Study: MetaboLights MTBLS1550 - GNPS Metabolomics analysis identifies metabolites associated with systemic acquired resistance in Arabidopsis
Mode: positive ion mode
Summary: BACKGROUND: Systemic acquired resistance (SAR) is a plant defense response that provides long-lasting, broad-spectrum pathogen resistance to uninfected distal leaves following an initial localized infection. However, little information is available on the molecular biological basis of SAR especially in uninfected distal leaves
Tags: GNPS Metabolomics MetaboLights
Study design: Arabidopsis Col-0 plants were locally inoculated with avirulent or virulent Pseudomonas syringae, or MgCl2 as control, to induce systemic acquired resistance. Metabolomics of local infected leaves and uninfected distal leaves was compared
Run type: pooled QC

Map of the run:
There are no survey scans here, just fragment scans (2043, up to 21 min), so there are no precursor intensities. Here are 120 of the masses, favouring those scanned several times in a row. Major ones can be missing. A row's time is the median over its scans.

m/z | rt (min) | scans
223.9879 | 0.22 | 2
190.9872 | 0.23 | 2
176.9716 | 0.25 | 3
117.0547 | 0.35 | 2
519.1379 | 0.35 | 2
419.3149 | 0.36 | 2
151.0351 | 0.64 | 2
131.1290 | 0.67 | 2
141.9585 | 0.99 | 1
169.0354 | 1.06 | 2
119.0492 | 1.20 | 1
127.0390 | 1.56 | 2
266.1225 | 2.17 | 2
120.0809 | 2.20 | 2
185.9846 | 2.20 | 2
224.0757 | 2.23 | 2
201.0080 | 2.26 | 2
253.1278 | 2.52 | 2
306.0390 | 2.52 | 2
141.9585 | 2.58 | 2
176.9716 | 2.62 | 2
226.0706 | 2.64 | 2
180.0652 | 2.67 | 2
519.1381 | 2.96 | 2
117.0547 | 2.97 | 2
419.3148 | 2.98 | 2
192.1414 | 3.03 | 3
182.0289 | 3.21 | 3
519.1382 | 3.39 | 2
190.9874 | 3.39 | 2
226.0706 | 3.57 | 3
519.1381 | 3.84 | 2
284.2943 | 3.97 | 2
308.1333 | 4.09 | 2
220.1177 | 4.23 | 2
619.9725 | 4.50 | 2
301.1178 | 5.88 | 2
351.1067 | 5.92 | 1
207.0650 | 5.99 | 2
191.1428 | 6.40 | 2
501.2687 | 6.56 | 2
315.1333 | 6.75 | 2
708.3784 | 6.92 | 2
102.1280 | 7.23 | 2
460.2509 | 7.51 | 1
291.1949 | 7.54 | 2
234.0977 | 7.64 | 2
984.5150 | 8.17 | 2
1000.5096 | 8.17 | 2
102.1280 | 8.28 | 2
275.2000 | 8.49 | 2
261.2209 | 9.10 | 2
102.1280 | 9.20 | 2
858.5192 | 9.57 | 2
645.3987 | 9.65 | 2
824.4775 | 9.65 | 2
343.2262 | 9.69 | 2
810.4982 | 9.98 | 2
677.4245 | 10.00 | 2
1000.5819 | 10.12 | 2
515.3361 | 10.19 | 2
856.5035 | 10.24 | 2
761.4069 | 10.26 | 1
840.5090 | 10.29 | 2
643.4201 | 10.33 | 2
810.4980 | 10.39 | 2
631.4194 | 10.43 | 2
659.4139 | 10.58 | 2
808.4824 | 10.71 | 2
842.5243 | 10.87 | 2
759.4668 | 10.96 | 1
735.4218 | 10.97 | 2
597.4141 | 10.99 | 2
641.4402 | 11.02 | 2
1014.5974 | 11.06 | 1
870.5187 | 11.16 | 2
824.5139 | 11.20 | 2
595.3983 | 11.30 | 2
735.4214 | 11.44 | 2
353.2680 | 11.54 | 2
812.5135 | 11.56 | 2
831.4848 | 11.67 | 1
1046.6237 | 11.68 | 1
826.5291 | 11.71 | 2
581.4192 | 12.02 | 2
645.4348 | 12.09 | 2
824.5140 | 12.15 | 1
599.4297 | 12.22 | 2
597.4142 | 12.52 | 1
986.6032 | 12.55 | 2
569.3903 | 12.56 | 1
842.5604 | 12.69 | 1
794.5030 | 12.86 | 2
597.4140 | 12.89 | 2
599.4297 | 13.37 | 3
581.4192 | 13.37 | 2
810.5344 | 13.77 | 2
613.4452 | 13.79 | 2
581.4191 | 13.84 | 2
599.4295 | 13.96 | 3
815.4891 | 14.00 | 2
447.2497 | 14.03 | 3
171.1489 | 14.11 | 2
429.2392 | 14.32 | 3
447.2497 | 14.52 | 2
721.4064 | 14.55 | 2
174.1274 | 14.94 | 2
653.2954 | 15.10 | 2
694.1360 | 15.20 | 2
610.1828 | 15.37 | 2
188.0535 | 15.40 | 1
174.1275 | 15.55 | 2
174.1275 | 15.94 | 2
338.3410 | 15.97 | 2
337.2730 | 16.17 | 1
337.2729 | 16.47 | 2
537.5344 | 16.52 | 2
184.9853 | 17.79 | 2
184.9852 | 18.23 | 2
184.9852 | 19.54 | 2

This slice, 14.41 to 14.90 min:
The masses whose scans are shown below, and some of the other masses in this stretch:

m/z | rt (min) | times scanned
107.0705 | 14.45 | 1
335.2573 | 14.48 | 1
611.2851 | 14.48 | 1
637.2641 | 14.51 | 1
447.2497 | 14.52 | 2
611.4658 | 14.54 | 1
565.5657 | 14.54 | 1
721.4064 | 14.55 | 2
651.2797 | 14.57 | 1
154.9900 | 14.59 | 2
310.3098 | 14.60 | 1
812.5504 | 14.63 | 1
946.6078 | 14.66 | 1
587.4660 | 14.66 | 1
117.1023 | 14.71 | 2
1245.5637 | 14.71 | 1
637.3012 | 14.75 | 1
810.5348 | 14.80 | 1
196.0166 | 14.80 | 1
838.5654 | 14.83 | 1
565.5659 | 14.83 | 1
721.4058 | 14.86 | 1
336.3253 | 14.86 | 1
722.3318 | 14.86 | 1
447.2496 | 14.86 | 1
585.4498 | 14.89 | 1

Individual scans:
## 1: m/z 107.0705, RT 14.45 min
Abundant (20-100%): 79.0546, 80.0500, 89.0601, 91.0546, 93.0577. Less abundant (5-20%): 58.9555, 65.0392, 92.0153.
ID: Tentatively Diethylene glycol, OCCOCCO (C4H10O3, [M+H]+).

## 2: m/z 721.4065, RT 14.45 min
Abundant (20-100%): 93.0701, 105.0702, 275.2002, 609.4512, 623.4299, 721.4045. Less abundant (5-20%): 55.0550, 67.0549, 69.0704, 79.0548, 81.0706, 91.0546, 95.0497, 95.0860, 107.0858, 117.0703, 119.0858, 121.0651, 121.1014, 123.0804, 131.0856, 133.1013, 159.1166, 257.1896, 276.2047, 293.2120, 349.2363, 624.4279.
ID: Low-mass fragments fit 159.1166 C12H15+, 133.1013 C10H13+, 131.0856 C10H11+, 123.0804 C8H11O+, 121.1014 C9H13+, 121.0651 C8H9O+, 119.0858 C9H11+, 117.0703 C9H9+, 107.0858 C8H11+, 105.0702 C8H9+, 95.0860 C7H11+, 95.0497 C6H7O+, 93.0701 C7H9+, 91.0546 C7H7+, 79.0548 C6H7+, 69.0704 C5H9+, 67.0549 C5H7+. Often a marker: 91.0546 (benzyl or tropylium); isomers are possible.

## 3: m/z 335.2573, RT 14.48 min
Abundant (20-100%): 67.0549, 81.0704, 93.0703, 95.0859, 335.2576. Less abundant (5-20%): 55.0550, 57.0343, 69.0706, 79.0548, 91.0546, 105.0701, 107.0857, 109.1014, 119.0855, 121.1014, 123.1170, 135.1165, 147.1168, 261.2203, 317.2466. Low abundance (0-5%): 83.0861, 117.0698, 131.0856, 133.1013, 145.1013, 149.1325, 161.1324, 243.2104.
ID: The ion is C21H35O3+. Estimated probability 1.00.
Peaks:
- 55.0550 = C4H7+
- 57.0343 = C3H5O+
- 67.0549 = C5H7+
- 69.0706 = C5H9+
- 79.0548 = C6H7+
- 81.0704 = C6H9+
- 83.0861 = C6H11+
- 91.0546 = C7H7+
- 93.0703 = C7H9+
- 95.0859 = C7H11+
- 105.0701 = C8H9+
- 107.0857 = C8H11+
- 109.1014 = C8H13+
- 117.0698 = C9H9+
- 119.0855 = C9H11+
- 121.1014 = C9H13+
- 123.1170 = C9H15+
- 131.0856 = C10H11+
- 133.1013 = C10H13+
- 135.1165 = C10H15+
- 145.1013 = C11H13+
- 147.1168 = C11H15+
- 149.1325 = C11H17+
- 161.1324 = C12H17+
- 243.2104 = C18H27+ loss of C3H8O3
- 335.2576 = precursor

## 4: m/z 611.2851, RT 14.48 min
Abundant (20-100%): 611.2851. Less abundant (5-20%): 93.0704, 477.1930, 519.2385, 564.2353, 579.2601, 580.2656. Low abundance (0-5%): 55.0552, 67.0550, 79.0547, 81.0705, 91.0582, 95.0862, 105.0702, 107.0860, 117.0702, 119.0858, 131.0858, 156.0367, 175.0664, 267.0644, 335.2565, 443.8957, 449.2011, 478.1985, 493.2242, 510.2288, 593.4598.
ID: Ion formula probably C35H39N4O6+. Estimated probability 0.70.
Possible structures for C35H38N4O6 [M+H]+ (probability):
- 0.18 CCC1c2cc3[nH]c4c(c3C)C(=O)C(C(=O)OC)c4c3nc(cc4[nH]c(cc(n2)C1C)c(C(C)=O)c4C)C(C)C3CCC(=O)O
- 0.08 C=Cc1c2[nH]c(c1C)C=C1NC(C3=c4[nH]c(c(C)c4C(=O)C3C(=O)OC)=Cc3[nH]c(c(=CO)c3CC)=C2)C(CCC(=O)O)C1C
- 0.74 other
Peaks:
- 55.0552 = C4H7+
- 67.0550 = C5H7+
- 79.0547 = C6H7+
- 81.0705 = C6H9+
- 93.0704 = C7H9+
- 95.0862 = C7H11+
- 105.0702 = C8H9+
- 107.0860 = C8H11+
- 117.0702 = C9H9+
- 119.0858 = C9H11+
- 131.0858 = C10H11+
- 449.2011 = C33H25N2+
- 477.1930 = C29H25N4O3+
- 493.2242 = C30H29N4O3+
- 510.2288 = C32H32NO5+
- 519.2385 = C32H31N4O3+ loss of C3H8O3
- 579.2601 = C34H35N4O5+ loss of CH4O
- 611.2851 = precursor

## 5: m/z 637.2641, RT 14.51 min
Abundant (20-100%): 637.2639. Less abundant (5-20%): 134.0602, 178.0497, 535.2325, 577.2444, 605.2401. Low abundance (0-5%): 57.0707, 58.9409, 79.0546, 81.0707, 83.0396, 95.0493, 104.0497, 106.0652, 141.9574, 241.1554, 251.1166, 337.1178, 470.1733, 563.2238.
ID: C36H37N4O7+; most likely C36H36N4O7 as [M+H]+. No structure assigned. Estimated probability 0.87. Likely class: Tetrapyrroles and derivatives.
Peaks:
- 57.0707 = C4H9+
- 79.0546 = C6H7+
- 81.0707 = C6H9+
- 95.0493 = C6H7O+
- 104.0497 = C7H6N+
- 106.0652 = C7H8N+
- 134.0602 = C8H8NO+
- 178.0497 = C9H8NO3+
- 241.1554 = C12H21N2O3+
- 251.1166 = C13H17NO4+•
- 337.1178 = C19H17N2O4+
- 535.2325 = C29H33N3O7+•
- 577.2444 = C34H33N4O5+ loss of C2H4O2
- 605.2401 = C35H33N4O6+ loss of CH4O
- 637.2639 = precursor

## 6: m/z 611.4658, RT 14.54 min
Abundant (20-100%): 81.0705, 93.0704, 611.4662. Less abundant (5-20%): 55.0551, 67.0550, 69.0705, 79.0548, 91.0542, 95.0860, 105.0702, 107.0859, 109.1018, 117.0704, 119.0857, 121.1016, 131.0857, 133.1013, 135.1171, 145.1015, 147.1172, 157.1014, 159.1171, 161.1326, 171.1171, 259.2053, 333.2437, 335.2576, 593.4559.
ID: The ion is C39H63O5+. Estimated probability 0.99.
Peaks:
- 55.0551 = C4H7+
- 67.0550 = C5H7+
- 69.0705 = C5H9+
- 79.0548 = C6H7+
- 81.0705 = C6H9+
- 91.0542 = C7H7+
- 93.0704 = C7H9+
- 95.0860 = C7H11+
- 105.0702 = C8H9+
- 107.0859 = C8H11+
- 109.1018 = C8H13+
- 117.0704 = C9H9+
- 119.0857 = C9H11+
- 121.1016 = C9H13+
- 131.0857 = C10H11+
- 133.1013 = C10H13+
- 135.1171 = C10H15+
- 145.1015 = C11H13+
- 147.1172 = C11H15+
- 157.1014 = C12H13+
- 159.1171 = C12H15+
- 161.1326 = C12H17+
- 171.1171 = C13H15+
- 259.2053 = C18H27O+
- 333.2437 = C21H33O3+
- 335.2576 = C21H35O3+
- 593.4559 = C39H61O4+ loss of H2O
- 611.4662 = precursor

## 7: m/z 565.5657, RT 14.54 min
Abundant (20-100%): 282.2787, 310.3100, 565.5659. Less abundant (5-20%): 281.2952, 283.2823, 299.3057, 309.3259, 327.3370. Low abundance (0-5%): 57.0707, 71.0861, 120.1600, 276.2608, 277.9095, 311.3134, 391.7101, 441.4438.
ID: Likely N-[2-(hexadecanoylamino)ethyl]octadecanamide, CCCCCCCCCCCCCCCCCC(=O)NCCNC(=O)CCCCCCCCCCCCCCC or a close isomer (C36H72N2O2, [M+H]+). Estimated probability 0.73. Likely class: Fatty Acyls.
Peaks:
- 57.0707 = C4H9+
- 281.2952 = C18H37N2+
- 282.2787 = C18H36NO+
- 299.3057 = C18H39N2O+
- 309.3259 = C20H41N2+
- 310.3100 = C20H40NO+
- 327.3370 = C20H43N2O+
- 565.5659 = precursor

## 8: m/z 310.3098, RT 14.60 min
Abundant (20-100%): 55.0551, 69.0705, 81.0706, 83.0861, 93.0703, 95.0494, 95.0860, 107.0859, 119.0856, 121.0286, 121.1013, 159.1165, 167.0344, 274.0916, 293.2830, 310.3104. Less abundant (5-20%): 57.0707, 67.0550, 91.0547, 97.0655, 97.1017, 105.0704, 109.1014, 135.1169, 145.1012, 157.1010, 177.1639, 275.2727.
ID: Ion formula probably C20H40NO+. Possibly formed in the source. Estimated probability 0.80.
Peaks:
- 55.0551 = C4H7+
- 57.0707 = C4H9+
- 67.0550 = C5H7+
- 69.0705 = C5H9+
- 81.0706 = C6H9+
- 83.0861 = C6H11+
- 91.0547 = C7H7+
- 93.0703 = C7H9+
- 95.0494 = C6H7O+
- 95.0860 = C7H11+
- 97.0655 = C6H9O+
- 97.1017 = C7H13+
- 105.0704 = C8H9+
- 107.0859 = C8H11+
- 109.1014 = C8H13+
- 119.0856 = C9H11+
- 121.1013 = C9H13+
- 135.1169 = C10H15+
- 310.3104 = precursor

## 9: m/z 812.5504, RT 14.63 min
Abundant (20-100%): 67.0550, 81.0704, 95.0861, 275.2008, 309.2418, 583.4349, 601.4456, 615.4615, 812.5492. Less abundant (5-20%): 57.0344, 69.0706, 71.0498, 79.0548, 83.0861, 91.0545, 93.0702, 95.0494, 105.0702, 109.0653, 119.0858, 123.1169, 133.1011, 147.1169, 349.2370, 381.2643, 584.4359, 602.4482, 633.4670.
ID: Low-mass fragments fit 147.1169 C11H15+, 133.1011 C10H13+, 123.1169 C9H15+, 119.0858 C9H11+, 109.0653 C7H9O+, 105.0702 C8H9+, 95.0861 C7H11+, 95.0494 C6H7O+, 93.0702 C7H9+, 91.0545 C7H7+, 83.0861 C6H11+, 81.0704 C6H9+, 79.0548 C6H7+, 71.0498 C4H7O+. Often a marker: 91.0545 (benzyl or tropylium); isomers are possible.

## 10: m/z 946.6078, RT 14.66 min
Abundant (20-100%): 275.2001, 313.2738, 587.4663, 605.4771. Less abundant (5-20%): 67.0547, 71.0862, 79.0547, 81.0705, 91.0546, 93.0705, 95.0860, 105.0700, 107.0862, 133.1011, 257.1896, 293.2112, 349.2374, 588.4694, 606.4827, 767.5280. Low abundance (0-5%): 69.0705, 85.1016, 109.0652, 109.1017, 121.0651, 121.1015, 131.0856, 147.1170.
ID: Low-mass fragments fit 133.1011 C10H13+, 107.0862 C8H11+, 105.0700 C8H9+, 95.0860 C7H11+, 93.0705 C7H9+, 91.0546 C7H7+, 81.0705 C6H9+, 79.0547 C6H7+, 71.0862 C5H11+, 67.0547 C5H7+.

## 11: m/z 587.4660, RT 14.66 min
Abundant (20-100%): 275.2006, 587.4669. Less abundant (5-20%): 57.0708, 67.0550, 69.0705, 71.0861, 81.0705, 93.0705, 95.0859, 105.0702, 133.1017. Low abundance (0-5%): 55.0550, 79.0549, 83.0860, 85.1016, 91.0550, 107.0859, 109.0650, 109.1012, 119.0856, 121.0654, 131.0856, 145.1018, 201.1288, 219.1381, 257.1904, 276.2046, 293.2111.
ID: The ion is C37H63O5+. Estimated probability 0.95.
Peaks:
- 55.0550 = C4H7+
- 57.0708 = C4H9+
- 67.0550 = C5H7+
- 69.0705 = C5H9+
- 71.0861 = C5H11+
- 79.0549 = C6H7+
- 81.0705 = C6H9+
- 83.0860 = C6H11+
- 85.1016 = C6H13+
- 91.0550 = C7H7+
- 93.0705 = C7H9+
- 95.0859 = C7H11+
- 105.0702 = C8H9+
- 107.0859 = C8H11+
- 109.0650 = C7H9O+
- 109.1012 = C8H13+
- 119.0856 = C9H11+
- 121.0654 = C8H9O+
- 131.0856 = C10H11+
- 133.1017 = C10H13+
- 145.1018 = C11H13+
- 219.1381 = C14H19O2+
- 257.1904 = C18H25O+
- 275.2006 = C18H27O2+
- 293.2111 = C18H29O3+
- 587.4669 = precursor

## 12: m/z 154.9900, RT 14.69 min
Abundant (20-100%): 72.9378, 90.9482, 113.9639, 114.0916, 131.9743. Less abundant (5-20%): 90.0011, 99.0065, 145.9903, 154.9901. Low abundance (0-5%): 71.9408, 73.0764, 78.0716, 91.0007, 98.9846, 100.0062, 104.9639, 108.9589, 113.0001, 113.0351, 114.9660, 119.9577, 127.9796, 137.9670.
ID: Likely iron adduct ion: FeC4H7N2O+. Estimated probability 0.91.

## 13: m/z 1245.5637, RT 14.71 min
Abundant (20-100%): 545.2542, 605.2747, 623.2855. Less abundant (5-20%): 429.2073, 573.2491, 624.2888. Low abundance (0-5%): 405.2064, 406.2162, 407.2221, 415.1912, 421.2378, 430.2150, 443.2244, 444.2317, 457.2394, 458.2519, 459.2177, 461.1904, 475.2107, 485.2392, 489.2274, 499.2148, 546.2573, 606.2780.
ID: Ion formula probably C72H77N8O12+. Some main peaks are unassigned, so the spectrum may be mixed.

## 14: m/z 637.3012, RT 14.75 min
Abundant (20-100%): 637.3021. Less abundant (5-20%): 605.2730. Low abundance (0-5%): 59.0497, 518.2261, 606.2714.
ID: Ion formula probably C37H41N4O6+.

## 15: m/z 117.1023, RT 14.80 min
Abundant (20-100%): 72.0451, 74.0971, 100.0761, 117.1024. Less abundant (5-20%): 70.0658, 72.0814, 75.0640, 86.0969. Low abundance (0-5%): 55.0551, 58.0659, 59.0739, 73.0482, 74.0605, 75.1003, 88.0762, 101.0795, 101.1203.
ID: The ion is C5H13N2O+. Estimated probability 1.00. Likely class: Organic carbonic acids and derivatives.
Peaks:
- 70.0658 = C4H8N+ loss of CH5NO
- 72.0451 = C3H6NO+ loss of C2H7N
- 72.0814 = C4H10N+ loss of CH3NO
- 74.0971 = C4H12N+ loss of HNCO
- 88.0762 = C4H10NO+ loss of CH3N
- 100.0761 = C5H10NO+ loss of NH3
- 117.1024 = precursor

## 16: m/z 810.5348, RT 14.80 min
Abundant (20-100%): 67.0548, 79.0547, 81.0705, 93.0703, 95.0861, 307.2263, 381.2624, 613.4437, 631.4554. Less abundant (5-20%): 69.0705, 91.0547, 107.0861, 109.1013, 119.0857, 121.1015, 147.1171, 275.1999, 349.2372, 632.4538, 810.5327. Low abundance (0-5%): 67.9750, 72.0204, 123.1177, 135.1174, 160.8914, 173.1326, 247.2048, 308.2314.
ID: Ion formula probably C44H76NO12+. Estimated probability 0.59.
Peaks:
- 67.0548 = C5H7+
- 69.0705 = C5H9+
- 79.0547 = C6H7+
- 81.0705 = C6H9+
- 91.0547 = C7H7+
- 93.0703 = C7H9+
- 95.0861 = C7H11+
- 107.0861 = C8H11+
- 109.1013 = C8H13+
- 119.0857 = C9H11+
- 121.1015 = C9H13+
- 135.1174 = C10H15+
- 147.1171 = C11H15+
- 173.1326 = C13H17+
- 307.2263 = C19H31O3+
- 349.2372 = C21H33O4+
- 632.4538 = C37H62NO7+
- 810.5327 = precursor

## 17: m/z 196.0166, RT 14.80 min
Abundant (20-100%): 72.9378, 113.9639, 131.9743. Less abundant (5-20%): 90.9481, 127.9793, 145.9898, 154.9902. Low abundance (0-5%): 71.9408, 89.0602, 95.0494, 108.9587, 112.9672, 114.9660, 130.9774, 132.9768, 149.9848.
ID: Reads as inorganic or metal-containing ion. Estimated probability 0.80.

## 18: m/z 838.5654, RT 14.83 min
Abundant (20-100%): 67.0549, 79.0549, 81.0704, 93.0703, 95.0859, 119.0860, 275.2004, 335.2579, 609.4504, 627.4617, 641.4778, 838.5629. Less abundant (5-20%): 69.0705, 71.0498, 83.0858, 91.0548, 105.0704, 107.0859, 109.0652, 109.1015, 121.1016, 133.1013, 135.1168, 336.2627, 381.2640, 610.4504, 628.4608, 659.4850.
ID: Low-mass fragments fit 135.1168 C10H15+, 133.1013 C10H13+, 121.1016 C9H13+, 119.0860 C9H11+, 109.1015 C8H13+, 109.0652 C7H9O+, 107.0859 C8H11+, 105.0704 C8H9+, 95.0859 C7H11+, 93.0703 C7H9+, 91.0548 C7H7+, 83.0858 C6H11+, 81.0704 C6H9+, 79.0549 C6H7+, 71.0498 C4H7O+, 69.0705 C5H9+, 67.0549 C5H7+. Often a marker: 91.0548 (benzyl or tropylium); isomers are possible.

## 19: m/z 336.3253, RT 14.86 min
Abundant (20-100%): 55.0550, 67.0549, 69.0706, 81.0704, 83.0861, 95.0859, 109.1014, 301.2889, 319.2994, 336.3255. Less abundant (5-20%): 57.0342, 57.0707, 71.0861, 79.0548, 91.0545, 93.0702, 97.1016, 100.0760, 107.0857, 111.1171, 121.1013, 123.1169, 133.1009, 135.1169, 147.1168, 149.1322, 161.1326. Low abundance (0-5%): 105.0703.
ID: A weak lead: FA 22:2 amide, C22H41NO, [M+H]+. Estimated probability 0.61.
Peaks:
- 55.0550 = C4H7+
- 57.0342 = C3H5O+
- 57.0707 = C4H9+
- 67.0549 = C5H7+
- 69.0706 = C5H9+
- 71.0861 = C5H11+
- 79.0548 = C6H7+
- 81.0704 = C6H9+
- 83.0861 = C6H11+
- 91.0545 = C7H7+
- 93.0702 = C7H9+
- 95.0859 = C7H11+
- 97.1016 = C7H13+
- 100.0760 = C5H10NO+
- 105.0703 = C8H9+
- 107.0857 = C8H11+
- 109.1014 = C8H13+
- 111.1171 = C8H15+
- 121.1013 = C9H13+
- 123.1169 = C9H15+
- 133.1009 = C10H13+
- 135.1169 = C10H15+
- 147.1168 = C11H15+
- 149.1322 = C11H17+
- 161.1326 = C12H17+
- 301.2889 = C22H37+ loss of H2O + NH3
- 319.2994 = C22H39O+ loss of NH3
- 336.3255 = precursor

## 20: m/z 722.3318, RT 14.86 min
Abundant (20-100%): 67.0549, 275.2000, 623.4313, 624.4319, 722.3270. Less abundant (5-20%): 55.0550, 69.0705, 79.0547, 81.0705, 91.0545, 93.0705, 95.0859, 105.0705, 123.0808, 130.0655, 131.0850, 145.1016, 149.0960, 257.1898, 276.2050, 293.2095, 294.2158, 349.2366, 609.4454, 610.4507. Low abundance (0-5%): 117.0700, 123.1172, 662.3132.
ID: Low-mass fragments fit 149.0960 C10H13O+, 145.1016 C11H13+, 130.0655 C9H8N+, 123.1172 C9H15+, 123.0808 C8H11O+, 117.0700 C9H9+, 105.0705 C8H9+, 95.0859 C7H11+, 93.0705 C7H9+, 91.0545 C7H7+, 81.0705 C6H9+, 79.0547 C6H7+, 69.0705 C5H9+, 67.0549 C5H7+. Often a marker: 91.0545 (benzyl or tropylium); isomers are possible.

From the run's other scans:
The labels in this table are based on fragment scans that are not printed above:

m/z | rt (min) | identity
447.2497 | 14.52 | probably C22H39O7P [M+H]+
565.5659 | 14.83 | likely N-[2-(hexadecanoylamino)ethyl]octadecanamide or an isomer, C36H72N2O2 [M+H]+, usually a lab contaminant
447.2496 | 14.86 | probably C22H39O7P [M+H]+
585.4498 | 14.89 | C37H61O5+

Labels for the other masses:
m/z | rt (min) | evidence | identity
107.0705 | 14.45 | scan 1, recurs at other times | tentatively Diethylene glycol, C4H10O3 [M+H]+, usually a lab contaminant (perhaps background, or a peak's tail)
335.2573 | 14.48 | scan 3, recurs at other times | C21H35O3+ (perhaps background, or a peak's tail)
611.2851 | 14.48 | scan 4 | tentatively C35H39N4O6+
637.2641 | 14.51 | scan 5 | probably C36H36N4O7 [M+H]+
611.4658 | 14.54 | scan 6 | C39H63O5+
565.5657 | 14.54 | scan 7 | likely N-[2-(hexadecanoylamino)ethyl]octadecanamide or an isomer, C36H72N2O2 [M+H]+, usually a lab contaminant
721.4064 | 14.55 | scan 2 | unlabelled
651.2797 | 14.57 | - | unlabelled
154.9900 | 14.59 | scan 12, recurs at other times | probably an iron adduct ion (perhaps background, or a peak's tail)
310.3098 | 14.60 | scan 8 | tentatively C20H40NO+
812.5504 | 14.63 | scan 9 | unlabelled
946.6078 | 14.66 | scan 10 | unlabelled
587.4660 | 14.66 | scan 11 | C37H63O5+
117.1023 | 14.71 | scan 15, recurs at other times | C5H13N2O+ (perhaps background, or a peak's tail)
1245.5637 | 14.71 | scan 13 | tentatively C72H77N8O12+ (the spectrum may be mixed)
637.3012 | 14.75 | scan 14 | tentatively C37H41N4O6+
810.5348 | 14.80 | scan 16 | tentatively C44H76NO12+
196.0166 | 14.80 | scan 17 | probably an inorganic or metal-containing ion
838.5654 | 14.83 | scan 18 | unlabelled
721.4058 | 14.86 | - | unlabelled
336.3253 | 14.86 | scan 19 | tentatively FA 22:2 amide, C22H41NO [M+H]+, usually a lab contaminant
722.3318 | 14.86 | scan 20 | unlabelled